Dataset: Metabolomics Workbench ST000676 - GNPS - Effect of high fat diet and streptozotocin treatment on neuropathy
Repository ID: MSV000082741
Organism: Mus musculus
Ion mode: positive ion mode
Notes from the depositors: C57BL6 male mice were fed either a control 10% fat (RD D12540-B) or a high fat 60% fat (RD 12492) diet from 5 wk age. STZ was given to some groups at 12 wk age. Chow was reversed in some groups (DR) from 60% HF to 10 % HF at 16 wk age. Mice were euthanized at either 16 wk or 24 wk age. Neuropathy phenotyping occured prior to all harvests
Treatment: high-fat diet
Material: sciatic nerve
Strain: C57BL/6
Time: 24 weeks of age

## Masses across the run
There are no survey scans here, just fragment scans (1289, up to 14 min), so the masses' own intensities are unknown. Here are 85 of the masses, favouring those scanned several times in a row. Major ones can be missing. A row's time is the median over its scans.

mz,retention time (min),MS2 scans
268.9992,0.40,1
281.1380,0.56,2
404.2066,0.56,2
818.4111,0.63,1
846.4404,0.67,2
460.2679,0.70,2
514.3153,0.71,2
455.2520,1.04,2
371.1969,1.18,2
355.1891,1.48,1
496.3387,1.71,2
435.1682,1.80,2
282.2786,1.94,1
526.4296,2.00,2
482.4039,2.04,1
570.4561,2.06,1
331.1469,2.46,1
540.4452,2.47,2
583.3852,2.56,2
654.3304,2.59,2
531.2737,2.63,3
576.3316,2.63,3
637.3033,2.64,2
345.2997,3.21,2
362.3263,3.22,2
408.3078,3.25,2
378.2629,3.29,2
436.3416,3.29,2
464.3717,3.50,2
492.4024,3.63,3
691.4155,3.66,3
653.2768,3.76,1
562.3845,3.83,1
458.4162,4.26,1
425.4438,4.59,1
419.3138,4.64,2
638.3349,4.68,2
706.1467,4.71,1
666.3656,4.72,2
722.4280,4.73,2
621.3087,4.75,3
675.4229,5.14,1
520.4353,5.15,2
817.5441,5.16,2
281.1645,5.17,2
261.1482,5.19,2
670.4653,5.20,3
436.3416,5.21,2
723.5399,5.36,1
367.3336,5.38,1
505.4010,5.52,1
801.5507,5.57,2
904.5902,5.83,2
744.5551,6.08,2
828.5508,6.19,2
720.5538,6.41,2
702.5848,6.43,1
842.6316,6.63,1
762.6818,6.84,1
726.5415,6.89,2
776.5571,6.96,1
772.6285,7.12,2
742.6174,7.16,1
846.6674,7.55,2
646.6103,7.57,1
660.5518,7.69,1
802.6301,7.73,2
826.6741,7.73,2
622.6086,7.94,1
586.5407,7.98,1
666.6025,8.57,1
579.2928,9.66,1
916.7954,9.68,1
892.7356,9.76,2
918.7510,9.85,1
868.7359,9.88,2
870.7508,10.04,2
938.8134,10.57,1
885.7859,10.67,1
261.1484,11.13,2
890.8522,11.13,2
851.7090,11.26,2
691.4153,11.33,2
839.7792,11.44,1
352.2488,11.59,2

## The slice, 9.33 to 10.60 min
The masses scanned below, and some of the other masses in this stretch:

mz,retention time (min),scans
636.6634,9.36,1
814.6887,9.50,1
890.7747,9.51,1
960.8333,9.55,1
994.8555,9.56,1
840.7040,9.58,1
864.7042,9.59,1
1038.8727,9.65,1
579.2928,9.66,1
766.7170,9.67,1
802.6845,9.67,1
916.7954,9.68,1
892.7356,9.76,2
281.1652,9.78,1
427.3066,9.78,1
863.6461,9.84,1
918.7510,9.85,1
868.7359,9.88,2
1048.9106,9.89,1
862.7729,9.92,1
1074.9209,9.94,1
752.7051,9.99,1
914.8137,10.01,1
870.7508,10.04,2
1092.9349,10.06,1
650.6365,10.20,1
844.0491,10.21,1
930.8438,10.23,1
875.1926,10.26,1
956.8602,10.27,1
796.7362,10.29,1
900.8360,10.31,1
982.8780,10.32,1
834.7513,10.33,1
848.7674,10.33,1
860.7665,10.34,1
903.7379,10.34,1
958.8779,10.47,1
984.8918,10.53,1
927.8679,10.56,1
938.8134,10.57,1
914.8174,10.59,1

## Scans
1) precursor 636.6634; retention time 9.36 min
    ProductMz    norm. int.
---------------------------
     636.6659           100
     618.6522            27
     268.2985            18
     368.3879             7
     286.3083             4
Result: Tentatively N-[(2S,3R)-3-hydroxyoctadecan-2-yl]tetracosanamide, CCCCCCCCCCCCCCCCCCCCCCCC(=O)NC(C)C(O)CCCCCCCCCCCCCCC or a related isomer (C42H85NO2, [M+H]+). Estimated probability 0.53.
Peak assignments:
  268.2985 C18H38N+
  286.3083 C18H40NO+
  368.3879 C24H50NO+
  618.6522 C42H84NO+ (loss of H2O)
  636.6659 C42H86NO2+ (precursor)

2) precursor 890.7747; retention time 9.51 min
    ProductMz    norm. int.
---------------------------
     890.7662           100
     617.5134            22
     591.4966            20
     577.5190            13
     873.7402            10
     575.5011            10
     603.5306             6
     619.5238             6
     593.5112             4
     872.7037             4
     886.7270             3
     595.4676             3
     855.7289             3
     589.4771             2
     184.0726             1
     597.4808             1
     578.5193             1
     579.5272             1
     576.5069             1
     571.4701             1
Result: The ion is best explained as C55H104NO7+.
Peak assignments:
  575.5011 C37H67O4+
  577.5190 C37H69O4+
  591.4966 C37H67O5+
  593.5112 C37H69O5+
  603.5306 C39H71O4+
  617.5134 C39H69O5+

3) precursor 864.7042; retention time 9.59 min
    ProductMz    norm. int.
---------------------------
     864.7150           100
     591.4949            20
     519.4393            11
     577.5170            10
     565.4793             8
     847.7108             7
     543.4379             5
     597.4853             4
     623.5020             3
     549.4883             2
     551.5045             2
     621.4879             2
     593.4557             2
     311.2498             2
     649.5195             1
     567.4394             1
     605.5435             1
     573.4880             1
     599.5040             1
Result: Lipid: TG 52:8 (C55H90O6, [M+NH4]+). Sum composition; the individual chains are not resolved.
Peak assignments:
  519.4393 C33H59O4+
  543.4379 C35H59O4+
  549.4883 C35H65O4+
  551.5045 C35H67O4+
  565.4793 C35H65O5+
  567.4394 C37H59O4+
  573.4880 C37H65O4+
  577.5170 C37H69O4+
  591.4949 C37H67O5+
  593.4557 C39H61O4+
  597.4853 C39H65O4+
  599.5040 C39H67O4+
  621.4879 C41H65O4+
  623.5020 C41H67O4+
  649.5195 C43H69O4+
  864.7150 C55H94NO6+ (precursor)

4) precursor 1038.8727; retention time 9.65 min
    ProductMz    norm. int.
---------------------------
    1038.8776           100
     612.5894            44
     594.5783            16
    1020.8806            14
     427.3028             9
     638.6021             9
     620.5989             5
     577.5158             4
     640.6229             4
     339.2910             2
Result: Ion formula probably C62H118NO10+. The selected precursor is its M+2 isotope peak. Estimated probability 0.69.

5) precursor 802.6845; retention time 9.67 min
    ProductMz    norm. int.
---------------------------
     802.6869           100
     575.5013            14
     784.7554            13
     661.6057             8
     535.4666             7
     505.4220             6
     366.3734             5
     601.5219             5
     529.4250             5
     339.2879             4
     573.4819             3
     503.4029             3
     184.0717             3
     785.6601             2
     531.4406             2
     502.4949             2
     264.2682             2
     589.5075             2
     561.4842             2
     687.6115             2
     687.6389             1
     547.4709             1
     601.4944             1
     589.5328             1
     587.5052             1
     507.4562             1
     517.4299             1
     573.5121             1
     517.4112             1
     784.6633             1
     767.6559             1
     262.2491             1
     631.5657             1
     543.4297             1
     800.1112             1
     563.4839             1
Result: Ion formula probably C50H92NO6+. The call may need more than this one scan. Estimated probability 0.61.
Peak assignments:
  264.2682 C18H34N+
  339.2879 C21H39O3+
  366.3734 C24H48NO+
  502.4949 C34H64NO+
  505.4220 C32H57O4+
  529.4250 C34H57O4+
  531.4406 C34H59O4+
  547.4709 C35H63O4+
  561.4842 C36H65O4+
  575.5013 C37H67O4+
  587.5052 C38H67O4+
  589.5075 C37H67NO4+•
  601.5219 C39H69O4+
  631.5657 C41H75O4+
  687.6115 C44H81NO4+•
  687.6389 C49H83O+
  767.6559 C50H87O5+ (loss of H2O + NH3)
  785.6601 C50H89O6+ (loss of NH3)
  802.6869 C50H92NO6+ (precursor)

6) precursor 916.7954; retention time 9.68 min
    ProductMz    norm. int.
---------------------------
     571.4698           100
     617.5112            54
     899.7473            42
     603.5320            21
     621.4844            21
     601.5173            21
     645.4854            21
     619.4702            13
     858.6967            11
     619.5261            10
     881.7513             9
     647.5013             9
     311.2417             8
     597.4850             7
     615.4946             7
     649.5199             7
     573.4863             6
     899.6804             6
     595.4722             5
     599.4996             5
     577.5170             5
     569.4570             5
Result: Ion formula probably C55H107NNaO7+. Another ion of the same compound would help confirm this. Estimated probability 0.85.
Peak assignments:
  571.4698 C35H64NaO4+
  573.4863 C35H66NaO4+
  599.4996 C37H68NaO4+
  601.5173 C37H70NaO4+
  615.4946 C37H68NaO5+
  617.5112 C37H70NaO5+

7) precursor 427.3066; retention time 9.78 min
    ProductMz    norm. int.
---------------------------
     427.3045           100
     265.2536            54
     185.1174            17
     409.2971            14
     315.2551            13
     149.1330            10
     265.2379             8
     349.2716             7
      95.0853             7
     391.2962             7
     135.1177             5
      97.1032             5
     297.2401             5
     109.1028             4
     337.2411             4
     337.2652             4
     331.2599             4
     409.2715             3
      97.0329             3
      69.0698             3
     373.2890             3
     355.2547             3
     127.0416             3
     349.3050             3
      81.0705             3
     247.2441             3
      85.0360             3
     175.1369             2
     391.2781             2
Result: Tentative formulas, best first: C23H44N2O3P+, score 0.23. Neutral losses: H2O to 409.2971, C6H10O5 to 265.2536. By mass alone: 149.1330 C11H17+, 135.1177 C10H15+, 95.0853 C7H11+, 81.0705 C6H9+, 69.0698 C5H9+.

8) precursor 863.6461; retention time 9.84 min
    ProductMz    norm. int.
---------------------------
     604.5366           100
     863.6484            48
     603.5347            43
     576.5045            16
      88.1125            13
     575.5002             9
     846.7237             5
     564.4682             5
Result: Ion formula probably C53H92KO6+.
Peak assignments:
  575.5002 C37H67O4+
  576.5045 C39H69K+•
  603.5347 C39H71O4+
  604.5366 C41H73K+•
  863.6484 C53H92KO6+ (precursor)

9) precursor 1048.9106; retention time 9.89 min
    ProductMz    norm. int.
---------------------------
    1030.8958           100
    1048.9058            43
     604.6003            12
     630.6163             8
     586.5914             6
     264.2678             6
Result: Ion formula probably C64H122NO9+. Estimated probability 0.89. Class: Sphingolipids.
Peak assignments:
  264.2678 C18H34N+
  586.5914 C40H76NO+
  604.6003 C40H78NO2+
  630.6163 C42H80NO2+
  1030.8958 C64H120NO8+ (loss of H2O)
  1048.9058 C64H122NO9+ (precursor)

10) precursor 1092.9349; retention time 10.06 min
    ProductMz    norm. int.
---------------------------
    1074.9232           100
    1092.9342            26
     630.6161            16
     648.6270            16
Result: C66H126NO10+; most likely C66H125NO10 as [M+H]+. No structure assigned. Estimated probability 0.99. Class: Sphingolipids.
Peak assignments:
  630.6161 C42H80NO2+
  648.6270 C42H82NO3+
  1074.9232 C66H124NO9+ (loss of H2O)
  1092.9342 C66H126NO10+ (precursor)
Structure candidates for C66H125NO10 [M+H]+, most likely first:
  CCCCCCC=CCCCCCCCCCC(=O)OC1C(OCC(NC(=O)C(O)CCCCCCCCCCCCCCCCCCCCCC)C(O)C=CCCCCCCCCCCCCC)OC(CO)C(O)C1O: 15%
  something else: 85%

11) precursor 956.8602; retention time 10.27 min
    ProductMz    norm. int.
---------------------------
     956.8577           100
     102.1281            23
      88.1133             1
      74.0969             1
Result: Ion formula probably C61H114NO6+. This scan alone may not settle the call. Estimated probability 0.71.

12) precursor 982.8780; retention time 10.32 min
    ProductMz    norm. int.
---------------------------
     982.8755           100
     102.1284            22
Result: Ion formula probably C63H116NO6+. This scan alone may not settle the call. Estimated probability 0.78.

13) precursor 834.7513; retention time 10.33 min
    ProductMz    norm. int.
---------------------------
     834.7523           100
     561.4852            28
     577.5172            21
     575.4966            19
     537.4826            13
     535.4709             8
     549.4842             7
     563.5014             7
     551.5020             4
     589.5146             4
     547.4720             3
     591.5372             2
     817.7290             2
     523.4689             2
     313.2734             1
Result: triacylglycerol; TG 49:2; C52H96O6; [M+NH4]+.
Peak assignments:
  313.2734 C19H37O3+
  523.4689 C33H63O4+
  535.4709 C34H63O4+
  547.4720 C35H63O4+
  549.4842 C35H65O4+
  551.5020 C35H67O4+
  561.4852 C36H65O4+
  563.5014 C36H67O4+
  577.5172 C37H69O4+
  589.5146 C38H69O4+
  591.5372 C38H71O4+
  817.7290 C52H97O6+ (loss of NH3)
  834.7523 C52H100NO6+ (precursor)

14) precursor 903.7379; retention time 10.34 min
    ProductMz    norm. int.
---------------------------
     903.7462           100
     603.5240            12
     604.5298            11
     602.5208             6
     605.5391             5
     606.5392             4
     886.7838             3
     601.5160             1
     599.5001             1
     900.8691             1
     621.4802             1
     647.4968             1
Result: Ion formula C57H100NaO6+; adduct and structure open. Another ion of the same compound would help confirm this.

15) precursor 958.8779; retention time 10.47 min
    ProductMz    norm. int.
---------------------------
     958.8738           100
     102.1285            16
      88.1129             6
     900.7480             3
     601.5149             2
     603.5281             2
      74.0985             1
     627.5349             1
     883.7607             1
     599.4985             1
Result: By mass alone: 102.1285 C6H16N+, 88.1129 C5H14N+.

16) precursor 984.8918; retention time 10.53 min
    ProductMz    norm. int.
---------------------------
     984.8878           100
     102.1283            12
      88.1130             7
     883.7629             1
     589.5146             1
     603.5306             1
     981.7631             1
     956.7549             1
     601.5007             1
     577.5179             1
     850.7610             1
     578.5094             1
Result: Ion formula probably C63H118NO6+. Estimated probability 0.87. Class: Glycerolipids.
Peak assignments:
  577.5179 C37H69O4+
  589.5146 C38H69O4+
  603.5306 C39H71O4+
  984.8878 C63H118NO6+ (precursor)

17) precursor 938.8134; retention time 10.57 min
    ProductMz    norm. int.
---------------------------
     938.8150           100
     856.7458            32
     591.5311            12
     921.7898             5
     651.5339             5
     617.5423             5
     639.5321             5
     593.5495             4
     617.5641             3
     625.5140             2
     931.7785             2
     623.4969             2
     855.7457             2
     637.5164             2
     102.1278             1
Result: triacylglycerol; TG 57:6; C60H104O6; [M+NH4]+.
Peak assignments:
  102.1278 C6H16N+
  591.5311 C38H71O4+
  593.5495 C38H73O4+
  617.5641 C44H73O+
  637.5164 C42H69O4+
  639.5321 C42H71O4+
  651.5339 C43H71O4+
  855.7457 C55H99O6+ (loss of C5H9N)
  856.7458 C55H100O6+•
  921.7898 C60H105O6+ (loss of NH3)
  938.8150 C60H108NO6+ (precursor)

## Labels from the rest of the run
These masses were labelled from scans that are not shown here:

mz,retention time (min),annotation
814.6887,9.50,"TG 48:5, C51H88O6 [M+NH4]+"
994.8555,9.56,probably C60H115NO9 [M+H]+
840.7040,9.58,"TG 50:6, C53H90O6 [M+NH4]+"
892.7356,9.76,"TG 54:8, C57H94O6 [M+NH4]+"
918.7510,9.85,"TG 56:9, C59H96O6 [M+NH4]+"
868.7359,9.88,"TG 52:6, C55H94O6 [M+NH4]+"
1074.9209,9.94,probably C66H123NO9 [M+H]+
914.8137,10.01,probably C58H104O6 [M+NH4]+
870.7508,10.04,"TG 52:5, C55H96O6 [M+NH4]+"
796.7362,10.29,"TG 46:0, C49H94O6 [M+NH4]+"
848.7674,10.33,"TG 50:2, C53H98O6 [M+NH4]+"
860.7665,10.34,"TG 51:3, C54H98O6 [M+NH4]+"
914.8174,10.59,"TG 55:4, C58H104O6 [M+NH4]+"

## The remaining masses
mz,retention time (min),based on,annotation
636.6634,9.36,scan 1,"tentatively N-[(2S,3R)-3-hydroxyoctadecan-2-yl]tetracosanamide or an isomer, C42H85NO2 [M+H]+"
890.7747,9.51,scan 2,C55H104NO7+
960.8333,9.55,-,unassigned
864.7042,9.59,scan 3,"TG 52:8, C55H90O6 [M+NH4]+"
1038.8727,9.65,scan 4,perhaps an isotope peak of C62H118NO10+
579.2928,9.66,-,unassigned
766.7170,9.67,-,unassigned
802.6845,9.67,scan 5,tentatively C50H92NO6+
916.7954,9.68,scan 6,tentatively C55H107NNaO7+
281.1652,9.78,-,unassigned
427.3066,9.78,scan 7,unassigned
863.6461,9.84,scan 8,tentatively C53H92KO6+
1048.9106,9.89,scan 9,tentatively C64H122NO9+
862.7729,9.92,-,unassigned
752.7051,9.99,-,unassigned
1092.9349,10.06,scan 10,probably C66H125NO10 [M+H]+
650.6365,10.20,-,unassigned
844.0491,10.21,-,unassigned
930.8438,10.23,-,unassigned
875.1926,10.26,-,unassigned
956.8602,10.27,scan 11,tentatively C61H114NO6+
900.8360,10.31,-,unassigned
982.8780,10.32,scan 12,tentatively C63H116NO6+
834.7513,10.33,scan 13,"TG 49:2, C52H96O6 [M+NH4]+"
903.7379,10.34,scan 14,probably C57H100NaO6+
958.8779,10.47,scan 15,unassigned
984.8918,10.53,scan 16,tentatively C63H118NO6+
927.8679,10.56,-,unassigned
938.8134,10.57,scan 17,"TG 57:6, C60H104O6 [M+NH4]+"